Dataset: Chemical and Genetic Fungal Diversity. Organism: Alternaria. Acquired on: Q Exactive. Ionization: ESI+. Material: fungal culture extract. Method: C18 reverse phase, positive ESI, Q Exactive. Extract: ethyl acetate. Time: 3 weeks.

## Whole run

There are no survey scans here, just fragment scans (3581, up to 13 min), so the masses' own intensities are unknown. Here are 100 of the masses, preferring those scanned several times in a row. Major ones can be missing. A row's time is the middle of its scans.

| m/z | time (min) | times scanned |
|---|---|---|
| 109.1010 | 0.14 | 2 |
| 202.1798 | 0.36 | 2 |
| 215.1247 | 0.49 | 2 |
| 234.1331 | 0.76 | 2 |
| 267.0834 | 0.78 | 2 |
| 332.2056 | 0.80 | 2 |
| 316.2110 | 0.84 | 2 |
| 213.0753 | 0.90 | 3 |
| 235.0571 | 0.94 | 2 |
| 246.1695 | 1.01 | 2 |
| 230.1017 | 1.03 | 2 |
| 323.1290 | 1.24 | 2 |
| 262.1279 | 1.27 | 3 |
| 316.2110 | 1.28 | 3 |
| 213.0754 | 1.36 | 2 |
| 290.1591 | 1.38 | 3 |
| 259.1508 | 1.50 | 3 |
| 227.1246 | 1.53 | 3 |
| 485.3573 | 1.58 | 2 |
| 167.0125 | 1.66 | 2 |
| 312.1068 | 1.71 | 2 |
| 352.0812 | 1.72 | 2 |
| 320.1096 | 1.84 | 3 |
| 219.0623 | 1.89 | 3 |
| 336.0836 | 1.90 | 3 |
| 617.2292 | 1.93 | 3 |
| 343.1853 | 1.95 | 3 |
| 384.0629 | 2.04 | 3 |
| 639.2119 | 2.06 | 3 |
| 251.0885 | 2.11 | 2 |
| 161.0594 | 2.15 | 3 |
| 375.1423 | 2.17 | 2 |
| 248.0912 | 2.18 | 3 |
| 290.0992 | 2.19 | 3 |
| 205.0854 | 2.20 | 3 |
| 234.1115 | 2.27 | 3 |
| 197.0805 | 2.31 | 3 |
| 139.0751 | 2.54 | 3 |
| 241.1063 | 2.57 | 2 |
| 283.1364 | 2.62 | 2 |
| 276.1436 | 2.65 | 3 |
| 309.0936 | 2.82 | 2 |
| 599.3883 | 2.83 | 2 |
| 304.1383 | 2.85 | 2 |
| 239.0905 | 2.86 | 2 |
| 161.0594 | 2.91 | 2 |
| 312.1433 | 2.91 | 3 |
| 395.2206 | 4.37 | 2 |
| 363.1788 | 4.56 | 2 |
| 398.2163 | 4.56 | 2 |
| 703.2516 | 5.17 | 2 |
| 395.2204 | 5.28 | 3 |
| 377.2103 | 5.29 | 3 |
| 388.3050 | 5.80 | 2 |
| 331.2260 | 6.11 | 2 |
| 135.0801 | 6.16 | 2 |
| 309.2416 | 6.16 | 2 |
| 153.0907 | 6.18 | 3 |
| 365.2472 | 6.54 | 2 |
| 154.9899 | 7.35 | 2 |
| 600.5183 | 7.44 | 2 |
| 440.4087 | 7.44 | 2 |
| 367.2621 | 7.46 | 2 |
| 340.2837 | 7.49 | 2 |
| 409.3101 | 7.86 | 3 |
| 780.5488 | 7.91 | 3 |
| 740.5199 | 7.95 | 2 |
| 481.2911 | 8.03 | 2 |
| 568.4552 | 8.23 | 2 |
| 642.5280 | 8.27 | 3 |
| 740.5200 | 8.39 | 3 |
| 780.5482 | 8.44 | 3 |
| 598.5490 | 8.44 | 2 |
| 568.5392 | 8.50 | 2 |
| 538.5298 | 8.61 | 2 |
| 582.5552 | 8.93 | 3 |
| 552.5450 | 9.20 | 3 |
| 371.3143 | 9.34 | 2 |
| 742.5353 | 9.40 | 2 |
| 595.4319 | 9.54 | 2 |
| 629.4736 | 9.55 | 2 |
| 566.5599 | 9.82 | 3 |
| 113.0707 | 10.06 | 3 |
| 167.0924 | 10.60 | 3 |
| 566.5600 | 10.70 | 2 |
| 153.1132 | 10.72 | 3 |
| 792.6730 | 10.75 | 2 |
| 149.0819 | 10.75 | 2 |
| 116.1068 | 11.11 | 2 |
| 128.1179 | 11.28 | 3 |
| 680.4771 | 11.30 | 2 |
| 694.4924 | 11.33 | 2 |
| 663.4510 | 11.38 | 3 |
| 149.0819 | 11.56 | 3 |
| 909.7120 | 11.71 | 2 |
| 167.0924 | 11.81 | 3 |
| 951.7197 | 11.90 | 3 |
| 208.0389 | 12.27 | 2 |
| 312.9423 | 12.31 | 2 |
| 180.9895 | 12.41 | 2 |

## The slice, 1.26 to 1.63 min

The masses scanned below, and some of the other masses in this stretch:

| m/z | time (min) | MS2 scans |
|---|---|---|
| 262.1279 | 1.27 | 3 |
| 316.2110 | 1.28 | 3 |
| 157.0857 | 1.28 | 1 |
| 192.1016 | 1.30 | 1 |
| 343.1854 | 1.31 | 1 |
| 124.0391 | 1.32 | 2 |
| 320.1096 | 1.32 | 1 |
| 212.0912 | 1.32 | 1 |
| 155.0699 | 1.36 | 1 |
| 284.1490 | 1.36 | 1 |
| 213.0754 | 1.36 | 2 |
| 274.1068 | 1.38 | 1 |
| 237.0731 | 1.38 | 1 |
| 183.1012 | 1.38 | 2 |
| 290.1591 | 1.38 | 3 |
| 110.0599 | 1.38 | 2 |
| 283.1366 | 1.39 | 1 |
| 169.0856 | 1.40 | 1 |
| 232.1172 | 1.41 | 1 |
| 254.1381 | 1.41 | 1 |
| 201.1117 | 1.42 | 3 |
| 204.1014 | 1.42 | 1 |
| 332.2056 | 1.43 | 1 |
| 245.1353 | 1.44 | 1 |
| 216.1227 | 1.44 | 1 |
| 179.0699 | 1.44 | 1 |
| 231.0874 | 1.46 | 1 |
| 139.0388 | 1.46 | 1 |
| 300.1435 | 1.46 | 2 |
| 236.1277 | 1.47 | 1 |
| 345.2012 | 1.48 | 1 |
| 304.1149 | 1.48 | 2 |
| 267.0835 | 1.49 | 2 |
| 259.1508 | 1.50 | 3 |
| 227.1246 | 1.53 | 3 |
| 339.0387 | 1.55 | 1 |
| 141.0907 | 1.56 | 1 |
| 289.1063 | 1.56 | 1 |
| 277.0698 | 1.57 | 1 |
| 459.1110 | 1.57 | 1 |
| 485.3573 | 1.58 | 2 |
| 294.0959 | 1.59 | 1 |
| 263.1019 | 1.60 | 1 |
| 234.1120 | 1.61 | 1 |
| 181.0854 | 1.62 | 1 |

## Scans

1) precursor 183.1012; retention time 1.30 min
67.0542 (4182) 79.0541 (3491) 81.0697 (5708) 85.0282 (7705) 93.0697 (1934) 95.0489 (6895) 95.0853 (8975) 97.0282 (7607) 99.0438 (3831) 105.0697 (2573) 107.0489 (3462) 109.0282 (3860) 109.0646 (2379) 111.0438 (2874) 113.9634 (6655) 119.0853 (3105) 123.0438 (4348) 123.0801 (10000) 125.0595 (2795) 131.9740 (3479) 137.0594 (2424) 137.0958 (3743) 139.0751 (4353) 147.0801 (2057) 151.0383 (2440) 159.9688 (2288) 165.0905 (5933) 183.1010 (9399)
Composition C10H15O3+; not identified further.
Assigned peaks: 67.0542 C5H7+ | 79.0541 C6H7+ | 81.0697 C6H9+ | 85.0282 C4H5O2+ (C6H10O lost) | 93.0697 C7H9+ (C3H6O3 lost) | 95.0489 C6H7O+ (C4H8O2 lost) | 95.0853 C7H11+ (C3H4O3 lost) | 97.0282 C5H5O2+ (C5H10O lost) | 99.0438 C5H7O2+ (C5H8O lost) | 105.0697 C8H9+ (C2H6O3 lost) | 107.0489 C7H7O+ (C3H8O2 lost) | 109.0282 C6H5O2+ (C4H10O lost) | 109.0646 C7H9O+ (C3H6O2 lost) | 111.0438 C6H7O2+ (C4H8O lost) | 119.0853 C9H11+ (CH2O2 + H2O lost) | 123.0438 C7H7O2+ (C3H8O lost) | 123.0801 C8H11O+ (C2H4O2 lost) | 125.0595 C7H9O2+ (C3H6O lost) | 137.0594 C8H9O2+ (C2H6O lost) | 137.0958 C9H13O+ (CH2O2 lost) | 139.0751 C8H11O2+ (C2H4O lost) | 147.0801 C10H11O+ (2 H2O lost) | 165.0905 C10H13O2+ (H2O lost) | 183.1010 C10H15O3+ precursor

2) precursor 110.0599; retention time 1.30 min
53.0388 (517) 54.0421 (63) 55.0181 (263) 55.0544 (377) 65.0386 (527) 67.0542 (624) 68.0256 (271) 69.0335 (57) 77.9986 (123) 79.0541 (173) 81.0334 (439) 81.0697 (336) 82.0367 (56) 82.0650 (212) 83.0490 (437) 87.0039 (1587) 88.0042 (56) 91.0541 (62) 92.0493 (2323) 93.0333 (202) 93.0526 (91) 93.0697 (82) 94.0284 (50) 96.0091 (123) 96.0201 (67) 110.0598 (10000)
Composition C6H8NO+; not identified further.
Assigned peaks: 53.0388 C4H5+ (C2H3NO lost) | 55.0181 C3H3O+ (C3H5N lost) | 55.0544 C4H7+ (C2HNO lost) | 65.0386 C5H5+ (CH3NO lost) | 67.0542 C5H7+ (HNCO lost) | 81.0334 C5H5O+ (CH3N lost) | 82.0650 C5H8N+ (CO lost) | 83.0490 C5H7O+ (HCN lost) | 92.0493 C6H6N+ (H2O lost) | 93.0333 C6H5O+ (NH3 lost) | 110.0598 C6H8NO+ precursor

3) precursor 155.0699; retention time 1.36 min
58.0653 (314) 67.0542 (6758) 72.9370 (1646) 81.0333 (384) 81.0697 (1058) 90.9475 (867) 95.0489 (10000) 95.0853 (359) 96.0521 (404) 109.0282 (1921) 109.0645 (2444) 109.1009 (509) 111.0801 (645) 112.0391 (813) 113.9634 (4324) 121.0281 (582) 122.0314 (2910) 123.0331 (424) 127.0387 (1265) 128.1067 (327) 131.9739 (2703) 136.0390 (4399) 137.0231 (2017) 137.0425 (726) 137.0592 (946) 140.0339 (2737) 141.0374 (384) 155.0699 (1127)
Composition C8H11O3+; not identified further.
Assigned peaks: 67.0542 C5H7+ (C3H4O3 lost) | 81.0697 C6H9+ (C2H2O3 lost) | 95.0489 C6H7O+ (C2H4O2 lost) | 109.0282 C6H5O2+ (C2H6O lost) | 109.0645 C7H9O+ (CH2O2 lost) | 111.0801 C7H11O+ (CO2 lost) | 121.0281 C7H5O2+ | 127.0387 C6H7O3+ (C2H4 lost) | 137.0592 C8H9O2+ (H2O lost) | 155.0699 C8H11O3+ precursor

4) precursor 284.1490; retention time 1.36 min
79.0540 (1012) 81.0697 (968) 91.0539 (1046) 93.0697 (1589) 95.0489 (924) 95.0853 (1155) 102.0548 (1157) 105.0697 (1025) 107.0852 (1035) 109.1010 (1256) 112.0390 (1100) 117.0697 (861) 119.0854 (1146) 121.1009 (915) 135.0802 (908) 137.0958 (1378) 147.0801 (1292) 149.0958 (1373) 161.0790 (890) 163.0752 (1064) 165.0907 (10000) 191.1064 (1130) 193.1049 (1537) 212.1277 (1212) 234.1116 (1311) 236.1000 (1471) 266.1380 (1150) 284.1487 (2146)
Composition C14H22NO5+; not identified further.
Assigned peaks: 79.0540 C6H7+ | 81.0697 C6H9+ | 91.0539 C7H7+ | 93.0697 C7H9+ | 95.0489 C6H7O+ | 95.0853 C7H11+ | 102.0548 C4H8NO2+ | 105.0697 C8H9+ | 107.0852 C8H11+ | 109.1010 C8H13+ | 112.0390 C5H6NO2+ | 117.0697 C9H9+ | 119.0854 C9H11+ | 135.0802 C9H11O+ | 137.0958 C9H13O+ | 147.0801 C10H11O+ | 149.0958 C10H13O+ | 163.0752 C10H11O2+ | 165.0907 C10H13O2+ | 191.1064 C12H15O2+ (C2H7NO3 lost) | 212.1277 C11H18NO3+ (C3H4O2 lost) | 234.1116 C13H16NO3+ | 266.1380 C14H20NO4+ (H2O lost) | 284.1487 C14H22NO5+ precursor

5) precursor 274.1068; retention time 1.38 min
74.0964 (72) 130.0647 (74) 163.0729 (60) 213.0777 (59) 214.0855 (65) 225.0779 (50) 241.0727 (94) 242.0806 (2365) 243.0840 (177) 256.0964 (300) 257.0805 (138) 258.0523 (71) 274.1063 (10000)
Composition C15H16NO4+; not identified further.
Assigned peaks: 242.0806 C14H12NO3+ (CH4O lost) | 256.0964 C15H14NO3+ (H2O lost) | 257.0805 C15H13O4+ (NH3 lost) | 274.1063 C15H16NO4+ precursor

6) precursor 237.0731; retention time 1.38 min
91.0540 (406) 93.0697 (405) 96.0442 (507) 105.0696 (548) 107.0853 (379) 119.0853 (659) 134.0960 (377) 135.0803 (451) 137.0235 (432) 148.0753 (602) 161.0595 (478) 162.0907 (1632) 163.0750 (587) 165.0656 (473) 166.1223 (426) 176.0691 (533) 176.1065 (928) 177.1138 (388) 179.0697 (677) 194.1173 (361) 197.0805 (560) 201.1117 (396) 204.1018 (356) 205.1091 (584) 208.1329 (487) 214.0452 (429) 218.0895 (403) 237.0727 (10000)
Best ion formula, uncertain: C10H14NaO5+. A better scan would help confirm this.

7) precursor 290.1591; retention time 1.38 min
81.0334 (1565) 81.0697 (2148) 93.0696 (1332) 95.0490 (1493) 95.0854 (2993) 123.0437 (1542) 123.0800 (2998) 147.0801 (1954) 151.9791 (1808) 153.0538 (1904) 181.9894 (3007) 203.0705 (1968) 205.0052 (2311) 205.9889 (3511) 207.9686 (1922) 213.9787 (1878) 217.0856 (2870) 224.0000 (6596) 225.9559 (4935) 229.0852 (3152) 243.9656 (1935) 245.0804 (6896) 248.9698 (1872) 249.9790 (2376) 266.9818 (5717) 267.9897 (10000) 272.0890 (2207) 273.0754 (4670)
Best ion formula, uncertain: C13H24NO6+. A better scan would help confirm this. Some main peaks are unassigned, so the spectrum may be mixed.

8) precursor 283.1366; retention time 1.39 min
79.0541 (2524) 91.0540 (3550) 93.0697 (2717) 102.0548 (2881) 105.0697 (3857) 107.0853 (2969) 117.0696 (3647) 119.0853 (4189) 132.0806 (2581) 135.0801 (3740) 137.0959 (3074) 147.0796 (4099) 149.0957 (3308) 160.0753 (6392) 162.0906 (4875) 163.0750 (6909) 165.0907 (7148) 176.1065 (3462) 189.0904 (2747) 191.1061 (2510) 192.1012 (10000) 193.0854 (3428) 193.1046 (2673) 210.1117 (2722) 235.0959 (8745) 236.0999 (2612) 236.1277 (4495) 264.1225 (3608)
Fragments with one fitting formula: 165.0907 C10H13O2+, 149.0957 C10H13O+, 137.0959 C9H13O+, 135.0801 C9H11O+, 119.0853 C9H11+, 117.0696 C9H9+, 107.0853 C8H11+, 105.0697 C8H9+, 102.0548 C4H8NO2+, 93.0697 C7H9+, 91.0540 C7H7+, 79.0541 C6H7+. Possible markers: 91.0540 (benzyl or tropylium). Formula: undetermined. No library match.

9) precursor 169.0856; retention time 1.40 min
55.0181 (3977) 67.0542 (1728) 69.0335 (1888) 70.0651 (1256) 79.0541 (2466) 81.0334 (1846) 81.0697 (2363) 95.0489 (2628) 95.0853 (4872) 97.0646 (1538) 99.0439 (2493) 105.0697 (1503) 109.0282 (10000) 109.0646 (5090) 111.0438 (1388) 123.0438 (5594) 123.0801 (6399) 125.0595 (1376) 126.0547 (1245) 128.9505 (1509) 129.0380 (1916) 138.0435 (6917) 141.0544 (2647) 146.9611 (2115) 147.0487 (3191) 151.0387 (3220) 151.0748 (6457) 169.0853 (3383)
Precursor loses H2O to 151.0748, CH5N to 138.0435, CH2O2 to 123.0801, C2H6O to 123.0438. Fragments with one fitting formula: 141.0544 C7H9O3+, 126.0547 C6H8NO2+, 125.0595 C7H9O2+, 123.0801 C8H11O+, 123.0438 C7H7O2+, 111.0438 C6H7O2+, 109.0646 C7H9O+, 109.0282 C6H5O2+, 105.0697 C8H9+, 99.0439 C5H7O2+, 97.0646 C6H9O+, 95.0853 C7H11+, 95.0489 C6H7O+, 81.0697 C6H9+, 81.0334 C5H5O+, 79.0541 C6H7+, 69.0335 C4H5O+, 67.0542 C5H7+, 55.0181 C3H3O+. Formula: undetermined. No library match.

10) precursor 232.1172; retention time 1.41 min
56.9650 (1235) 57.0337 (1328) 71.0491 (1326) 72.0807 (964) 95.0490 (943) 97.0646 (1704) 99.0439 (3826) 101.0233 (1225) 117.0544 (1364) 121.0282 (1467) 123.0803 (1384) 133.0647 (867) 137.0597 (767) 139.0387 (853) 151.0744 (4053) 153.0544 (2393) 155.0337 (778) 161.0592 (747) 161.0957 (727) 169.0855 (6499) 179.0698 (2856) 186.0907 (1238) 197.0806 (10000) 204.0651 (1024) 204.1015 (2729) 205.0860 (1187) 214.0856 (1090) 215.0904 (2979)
Likely formula C10H14O5 ([M+NH4]+, ion C10H18NO5+).
Assigned peaks: 57.0337 C3H5O+ | 71.0491 C4H7O+ | 95.0490 C6H7O+ | 97.0646 C6H9O+ | 99.0439 C5H7O2+ | 101.0233 C4H5O3+ | 117.0544 C5H9O3+ | 121.0282 C7H5O2+ | 123.0803 C8H11O+ | 133.0647 C9H9O+ | 137.0597 C8H9O2+ | 139.0387 C7H7O3+ | 151.0744 C9H11O2+ | 153.0544 C8H9O3+ | 155.0337 C7H7O4+ | 161.0592 C10H9O2+ | 169.0855 C9H13O3+ (CH5NO2 lost) | 179.0698 C10H11O3+ (2 H2O + NH3 lost) | 197.0806 C10H13O4+ (H2O + NH3 lost) | 215.0904 C10H15O5+ (NH3 lost)

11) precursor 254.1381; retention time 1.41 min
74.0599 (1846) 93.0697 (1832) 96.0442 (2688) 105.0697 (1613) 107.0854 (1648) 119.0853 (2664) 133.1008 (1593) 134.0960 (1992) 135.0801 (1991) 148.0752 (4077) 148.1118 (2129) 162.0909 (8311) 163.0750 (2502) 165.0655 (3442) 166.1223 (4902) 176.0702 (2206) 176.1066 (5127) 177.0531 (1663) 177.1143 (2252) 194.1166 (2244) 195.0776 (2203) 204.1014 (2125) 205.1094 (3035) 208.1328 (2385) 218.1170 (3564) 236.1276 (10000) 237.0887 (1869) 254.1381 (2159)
Likely formula C13H19NO4 ([M+H]+, ion C13H20NO4+).
Assigned peaks: 74.0599 C3H8NO+ | 93.0697 C7H9+ | 96.0442 C5H6NO+ | 105.0697 C8H9+ | 107.0854 C8H11+ | 119.0853 C9H11+ | 133.1008 C10H13+ | 134.0960 C9H12N+ | 135.0801 C9H11O+ | 148.0752 C9H10NO+ | 148.1118 C10H14N+ | 162.0909 C10H12NO+ (C3H8O3 lost) | 163.0750 C10H11O2+ (C3H9NO2 lost) | 166.1223 C10H16NO+ (C3H4O3 lost) | 176.0702 C10H10NO2+ | 176.1066 C11H14NO+ (C2H6O3 lost) | 177.1143 C11H15NO+• | 194.1166 C11H16NO2+ (C2H4O2 lost) | 204.1014 C12H14NO2+ | 205.1094 C12H15NO2+• | 208.1328 C12H18NO2+ (CH2O2 lost) | 218.1170 C13H16NO2+ (2 H2O lost) | 236.1276 C13H18NO3+ (H2O lost) | 254.1381 C13H20NO4+ precursor

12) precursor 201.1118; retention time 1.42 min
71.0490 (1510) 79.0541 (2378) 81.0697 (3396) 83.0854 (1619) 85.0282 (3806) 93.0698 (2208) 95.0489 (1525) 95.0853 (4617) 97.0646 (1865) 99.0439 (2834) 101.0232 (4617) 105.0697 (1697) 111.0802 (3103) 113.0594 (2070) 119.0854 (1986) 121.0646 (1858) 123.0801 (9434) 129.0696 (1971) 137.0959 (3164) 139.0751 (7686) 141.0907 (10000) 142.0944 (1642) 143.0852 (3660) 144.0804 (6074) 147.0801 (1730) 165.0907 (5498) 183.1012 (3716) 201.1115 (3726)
Composition C10H17O4+; not identified further.
Assigned peaks: 71.0490 C4H7O+ | 79.0541 C6H7+ | 81.0697 C6H9+ | 83.0854 C6H11+ | 85.0282 C4H5O2+ | 93.0698 C7H9+ | 95.0489 C6H7O+ | 95.0853 C7H11+ | 97.0646 C6H9O+ | 99.0439 C5H7O2+ | 101.0232 C4H5O3+ | 105.0697 C8H9+ | 111.0802 C7H11O+ (C3H6O3 lost) | 113.0594 C6H9O2+ (C4H8O2 lost) | 119.0854 C9H11+ | 121.0646 C8H9O+ | 123.0801 C8H11O+ (C2H6O3 lost) | 129.0696 C10H9+ | 137.0959 C9H13O+ (CH2O2 + H2O lost) | 139.0751 C8H11O2+ (C2H6O2 lost) | 141.0907 C8H13O2+ (C2H4O2 lost) | 147.0801 C10H11O+ (3 H2O lost) | 165.0907 C10H13O2+ (2 H2O lost) | 183.1012 C10H15O3+ (H2O lost) | 201.1115 C10H17O4+ precursor

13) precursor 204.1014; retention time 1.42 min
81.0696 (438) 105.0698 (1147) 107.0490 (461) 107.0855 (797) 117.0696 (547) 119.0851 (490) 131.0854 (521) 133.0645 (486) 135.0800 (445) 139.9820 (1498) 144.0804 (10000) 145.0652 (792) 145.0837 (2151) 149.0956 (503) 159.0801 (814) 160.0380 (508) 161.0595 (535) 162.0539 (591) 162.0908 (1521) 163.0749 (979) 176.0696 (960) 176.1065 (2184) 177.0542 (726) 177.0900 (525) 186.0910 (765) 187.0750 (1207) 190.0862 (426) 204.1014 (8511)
Composition C12H14NO2+; not identified further.
Assigned peaks: 81.0696 C6H9+ | 105.0698 C8H9+ (C4H5NO2 lost) | 107.0490 C7H7O+ (C5H7NO lost) | 107.0855 C8H11+ (C4H3NO2 lost) | 117.0696 C9H9+ (C3H5NO2 lost) | 119.0851 C9H11+ (C3H3NO2 lost) | 131.0854 C10H11+ (C2H3NO2 lost) | 133.0645 C9H9O+ (C3H5NO lost) | 135.0800 C9H11O+ (C3H3NO lost) | 144.0804 C10H10N+ (C2H4O2 lost) | 145.0652 C10H9O+ (C2H5NO lost) | 149.0956 C10H13O+ (C2HNO lost) | 159.0801 C11H11O+ (CH3NO lost) | 160.0380 C9H6NO2+ (C3H8 lost) | 161.0595 C10H9O2+ (C2H5N lost) | 162.0539 C9H8NO2+ (C3H6 lost) | 162.0908 C10H12NO+ (C2H2O lost) | 163.0749 C10H11O2+ (C2H3N lost) | 176.0696 C10H10NO2+ (C2H4 lost) | 176.1065 C11H14NO+ (CO lost) | 177.0900 C11H13O2+ (HCN lost) | 186.0910 C12H12NO+ (H2O lost) | 187.0750 C12H11O2+ (NH3 lost) | 190.0862 C11H12NO2+ (CH2 lost) | 204.1014 C12H14NO2+ precursor

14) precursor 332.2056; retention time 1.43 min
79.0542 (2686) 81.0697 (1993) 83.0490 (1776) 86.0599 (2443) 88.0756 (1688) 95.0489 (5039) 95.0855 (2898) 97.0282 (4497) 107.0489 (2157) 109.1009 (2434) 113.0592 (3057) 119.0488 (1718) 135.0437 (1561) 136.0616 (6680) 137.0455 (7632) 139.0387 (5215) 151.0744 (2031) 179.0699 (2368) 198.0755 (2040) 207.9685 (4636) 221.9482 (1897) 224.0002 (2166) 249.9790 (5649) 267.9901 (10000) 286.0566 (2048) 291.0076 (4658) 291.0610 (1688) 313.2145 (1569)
Composition C16H30NO6+; not identified further. A better scan would help confirm this.

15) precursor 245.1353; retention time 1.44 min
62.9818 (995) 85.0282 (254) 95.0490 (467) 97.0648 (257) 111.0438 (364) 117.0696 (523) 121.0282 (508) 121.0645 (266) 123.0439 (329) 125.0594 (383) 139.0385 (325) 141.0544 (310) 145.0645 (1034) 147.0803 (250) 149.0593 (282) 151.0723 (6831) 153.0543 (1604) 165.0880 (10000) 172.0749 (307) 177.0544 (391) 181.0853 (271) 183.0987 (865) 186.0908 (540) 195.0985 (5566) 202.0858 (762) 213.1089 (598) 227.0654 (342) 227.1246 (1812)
Best ion formula, uncertain: C8H17N6O3+.
Assigned peaks: 165.0880 C6H9N6+ | 183.0987 C6H11N6O+ (C2H6O2 lost) | 195.0985 C7H11N6O+ | 213.1089 C7H13N6O2+ (CH4O lost) | 227.1246 C8H15N6O2+ (H2O lost)

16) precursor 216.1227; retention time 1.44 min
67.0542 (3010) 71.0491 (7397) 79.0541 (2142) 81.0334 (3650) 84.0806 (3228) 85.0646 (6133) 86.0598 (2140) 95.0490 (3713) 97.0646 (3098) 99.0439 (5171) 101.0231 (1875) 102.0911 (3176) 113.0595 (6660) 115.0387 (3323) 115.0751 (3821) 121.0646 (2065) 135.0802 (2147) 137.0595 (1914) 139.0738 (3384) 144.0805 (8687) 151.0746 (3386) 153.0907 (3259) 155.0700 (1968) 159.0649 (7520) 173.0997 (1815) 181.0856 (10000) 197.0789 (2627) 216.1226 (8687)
Composition C10H18NO4+; not identified further.
Assigned peaks: 67.0542 C5H7+ | 71.0491 C4H7O+ | 79.0541 C6H7+ | 81.0334 C5H5O+ | 85.0646 C5H9O+ | 95.0490 C6H7O+ | 97.0646 C6H9O+ | 99.0439 C5H7O2+ | 101.0231 C4H5O3+ | 113.0595 C6H9O2+ | 115.0387 C5H7O3+ | 115.0751 C6H11O2+ | 121.0646 C8H9O+ | 135.0802 C9H11O+ | 137.0595 C8H9O2+ | 151.0746 C9H11O2+ | 153.0907 C9H13O2+ (CH5NO2 lost) | 155.0700 C8H11O3+ (C2H7NO lost) | 159.0649 C7H11O4+ (C3H7N lost) | 181.0856 C10H13O3+ (H2O + NH3 lost) | 216.1226 C10H18NO4+ precursor

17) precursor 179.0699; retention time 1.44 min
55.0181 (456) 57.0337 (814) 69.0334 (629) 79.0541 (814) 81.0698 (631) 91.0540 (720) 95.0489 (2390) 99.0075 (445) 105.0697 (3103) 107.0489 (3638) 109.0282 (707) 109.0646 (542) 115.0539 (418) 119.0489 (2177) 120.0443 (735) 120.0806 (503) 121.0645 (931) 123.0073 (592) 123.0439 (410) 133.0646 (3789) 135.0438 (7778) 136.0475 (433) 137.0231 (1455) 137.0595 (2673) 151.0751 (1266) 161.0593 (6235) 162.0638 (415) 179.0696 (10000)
Composition C10H11O3+; not identified further.
Assigned peaks: 55.0181 C3H3O+ | 57.0337 C3H5O+ | 69.0334 C4H5O+ | 79.0541 C6H7+ | 81.0698 C6H9+ (C4H2O3 lost) | 91.0540 C7H7+ (C3H4O3 lost) | 95.0489 C6H7O+ (C4H4O2 lost) | 99.0075 C4H3O3+ (C6H8 lost) | 105.0697 C8H9+ (C2H2O3 lost) | 107.0489 C7H7O+ (C3H4O2 lost) | 109.0282 C6H5O2+ (C4H6O lost) | 109.0646 C7H9O+ (C3H2O2 lost) | 115.0539 C9H7+ (CH2O2 + H2O lost) | 119.0489 C8H7O+ (C2H4O2 lost) | 121.0645 C8H9O+ (C2H2O2 lost) | 123.0439 C7H7O2+ (C3H4O lost) | 133.0646 C9H9O+ (CH2O2 lost) | 135.0438 C8H7O2+ (C2H4O lost) | 137.0231 C7H5O3+ (C3H6 lost) | 137.0595 C8H9O2+ (C2H2O lost) | 151.0751 C9H11O2+ (CO lost) | 161.0593 C10H9O2+ (H2O lost) | 179.0696 C10H11O3+ precursor

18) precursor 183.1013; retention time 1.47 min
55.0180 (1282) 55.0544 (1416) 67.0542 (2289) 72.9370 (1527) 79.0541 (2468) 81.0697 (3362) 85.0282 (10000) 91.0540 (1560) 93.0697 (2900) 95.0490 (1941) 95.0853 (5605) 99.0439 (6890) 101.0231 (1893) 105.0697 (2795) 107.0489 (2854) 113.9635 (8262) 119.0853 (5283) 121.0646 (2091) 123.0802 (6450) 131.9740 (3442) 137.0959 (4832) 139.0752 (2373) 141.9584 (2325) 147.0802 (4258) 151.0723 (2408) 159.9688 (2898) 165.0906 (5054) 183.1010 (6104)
Composition C10H15O3+; not identified further.
Assigned peaks: 55.0180 C3H3O+ | 55.0544 C4H7+ | 67.0542 C5H7+ | 79.0541 C6H7+ | 81.0697 C6H9+ | 85.0282 C4H5O2+ (C6H10O lost) | 91.0540 C7H7+ (C3H8O3 lost) | 93.0697 C7H9+ (C3H6O3 lost) | 95.0490 C6H7O+ (C4H8O2 lost) | 95.0853 C7H11+ (C3H4O3 lost) | 99.0439 C5H7O2+ (C5H8O lost) | 101.0231 C4H5O3+ (C6H10 lost) | 105.0697 C8H9+ (C2H6O3 lost) | 107.0489 C7H7O+ (C3H8O2 lost) | 119.0853 C9H11+ (CH2O2 + H2O lost) | 121.0646 C8H9O+ (C2H6O2 lost) | 123.0802 C8H11O+ (C2H4O2 lost) | 137.0959 C9H13O+ (CH2O2 lost) | 139.0752 C8H11O2+ (C2H4O lost) | 147.0802 C10H11O+ (2 H2O lost) | 165.0906 C10H13O2+ (H2O lost) | 183.1010 C10H15O3+ precursor

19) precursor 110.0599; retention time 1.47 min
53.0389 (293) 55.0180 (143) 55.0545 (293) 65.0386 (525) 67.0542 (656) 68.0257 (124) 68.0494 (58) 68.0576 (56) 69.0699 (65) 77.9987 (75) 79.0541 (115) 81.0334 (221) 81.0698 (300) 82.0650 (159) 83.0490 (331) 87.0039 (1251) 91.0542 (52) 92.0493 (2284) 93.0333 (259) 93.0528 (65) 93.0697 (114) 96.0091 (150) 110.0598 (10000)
Likely formula C6H7NO ([M+H]+, ion C6H8NO+).
Assigned peaks: 53.0389 C4H5+ (C2H3NO lost) | 55.0180 C3H3O+ (C3H5N lost) | 55.0545 C4H7+ (C2HNO lost) | 65.0386 C5H5+ (CH3NO lost) | 67.0542 C5H7+ (HNCO lost) | 81.0334 C5H5O+ (CH3N lost) | 82.0650 C5H8N+ (CO lost) | 83.0490 C5H7O+ (HCN lost) | 92.0493 C6H6N+ (H2O lost) | 93.0333 C6H5O+ (NH3 lost) | 110.0598 C6H8NO+ precursor

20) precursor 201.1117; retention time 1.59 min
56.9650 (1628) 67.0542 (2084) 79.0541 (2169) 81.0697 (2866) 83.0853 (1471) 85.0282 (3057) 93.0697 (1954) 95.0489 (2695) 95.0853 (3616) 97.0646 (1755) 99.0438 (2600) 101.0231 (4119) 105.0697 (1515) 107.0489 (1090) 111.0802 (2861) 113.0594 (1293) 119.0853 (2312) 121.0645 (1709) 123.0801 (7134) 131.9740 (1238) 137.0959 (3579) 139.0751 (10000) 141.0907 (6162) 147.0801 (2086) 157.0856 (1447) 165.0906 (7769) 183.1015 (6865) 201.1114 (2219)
Composition C10H17O4+; not identified further.
Assigned peaks: 67.0542 C5H7+ | 79.0541 C6H7+ | 81.0697 C6H9+ | 83.0853 C6H11+ | 85.0282 C4H5O2+ | 93.0697 C7H9+ | 95.0489 C6H7O+ | 95.0853 C7H11+ | 97.0646 C6H9O+ | 99.0438 C5H7O2+ | 101.0231 C4H5O3+ | 105.0697 C8H9+ | 107.0489 C7H7O+ | 111.0802 C7H11O+ (C3H6O3 lost) | 113.0594 C6H9O2+ (C4H8O2 lost) | 119.0853 C9H11+ | 121.0645 C8H9O+ | 123.0801 C8H11O+ (C2H6O3 lost) | 137.0959 C9H13O+ (CH2O2 + H2O lost) | 139.0751 C8H11O2+ (C2H6O2 lost) | 141.0907 C8H13O2+ (C2H4O2 lost) | 147.0801 C10H11O+ (3 H2O lost) | 157.0856 C8H13O3+ (C2H4O lost) | 165.0906 C10H13O2+ (2 H2O lost) | 183.1015 C10H15O3+ (H2O lost) | 201.1114 C10H17O4+ precursor

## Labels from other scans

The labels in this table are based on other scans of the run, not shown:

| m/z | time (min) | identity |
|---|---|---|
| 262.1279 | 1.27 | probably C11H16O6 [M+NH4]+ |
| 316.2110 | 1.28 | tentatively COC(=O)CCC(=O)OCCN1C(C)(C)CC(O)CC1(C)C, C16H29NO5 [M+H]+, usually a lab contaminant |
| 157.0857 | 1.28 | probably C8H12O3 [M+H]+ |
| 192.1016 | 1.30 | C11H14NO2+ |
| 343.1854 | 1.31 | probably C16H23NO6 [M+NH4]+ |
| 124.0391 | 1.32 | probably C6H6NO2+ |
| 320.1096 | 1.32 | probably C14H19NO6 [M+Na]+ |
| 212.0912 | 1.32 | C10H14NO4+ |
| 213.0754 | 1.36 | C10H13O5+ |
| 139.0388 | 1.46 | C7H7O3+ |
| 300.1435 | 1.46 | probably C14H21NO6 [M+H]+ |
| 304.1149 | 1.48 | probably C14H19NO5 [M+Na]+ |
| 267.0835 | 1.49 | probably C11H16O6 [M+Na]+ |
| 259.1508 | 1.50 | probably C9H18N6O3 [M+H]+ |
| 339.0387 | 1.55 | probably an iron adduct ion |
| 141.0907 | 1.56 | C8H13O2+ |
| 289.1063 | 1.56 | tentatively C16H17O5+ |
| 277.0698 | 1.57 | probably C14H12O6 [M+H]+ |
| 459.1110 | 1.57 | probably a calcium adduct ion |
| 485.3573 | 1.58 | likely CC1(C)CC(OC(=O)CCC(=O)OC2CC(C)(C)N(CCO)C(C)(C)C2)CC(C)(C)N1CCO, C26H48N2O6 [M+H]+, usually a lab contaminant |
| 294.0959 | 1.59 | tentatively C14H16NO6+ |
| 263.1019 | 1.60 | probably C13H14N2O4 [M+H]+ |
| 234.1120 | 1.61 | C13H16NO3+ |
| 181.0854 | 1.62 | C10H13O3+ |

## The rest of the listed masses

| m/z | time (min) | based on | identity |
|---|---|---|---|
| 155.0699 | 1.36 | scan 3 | C8H11O3+ |
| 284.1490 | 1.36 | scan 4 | C14H22NO5+ |
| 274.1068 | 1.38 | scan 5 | C15H16NO4+ |
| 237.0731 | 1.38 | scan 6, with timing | probably [M+Na]+ of the molecule that gives 232.1172 (C10H14O5) |
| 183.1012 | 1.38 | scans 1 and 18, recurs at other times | C10H15O3+ (perhaps background, or a peak's tail) |
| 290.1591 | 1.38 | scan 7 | tentatively C13H24NO6+ (the spectrum may be mixed) |
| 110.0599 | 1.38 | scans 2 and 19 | probably C6H7NO [M+H]+ |
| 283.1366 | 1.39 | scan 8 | unlabelled |
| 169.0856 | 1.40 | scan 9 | unlabelled |
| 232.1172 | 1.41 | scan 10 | probably C10H14O5 [M+NH4]+ |
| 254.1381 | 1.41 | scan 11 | probably C13H19NO4 [M+H]+ |
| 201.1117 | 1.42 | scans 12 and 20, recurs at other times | C10H17O4+ (perhaps background, or a peak's tail) |
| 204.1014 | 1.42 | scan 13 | C12H14NO2+ |
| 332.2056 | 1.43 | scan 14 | probably C16H30NO6+ |
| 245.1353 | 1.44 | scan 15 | tentatively C8H17N6O3+ |
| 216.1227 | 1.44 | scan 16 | C10H18NO4+ |
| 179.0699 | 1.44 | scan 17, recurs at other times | C10H11O3+ (perhaps background, or a peak's tail) |
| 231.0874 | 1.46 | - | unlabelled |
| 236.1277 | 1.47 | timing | probably [M+H-H2O]+ of the molecule that gives 254.1381 (C13H19NO4) |
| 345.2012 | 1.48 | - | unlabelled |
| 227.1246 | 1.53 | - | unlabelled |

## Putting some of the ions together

- At 1.41 min, 2 masses probably come from one molecule, C10H14O5: 232.1172 [M+NH4]+ and 237.0731 [M+Na]+.
- At 1.41 min, 2 masses probably come from one molecule, C13H19NO4: 254.1381 [M+H]+ and 236.1277 [M+H-H2O]+.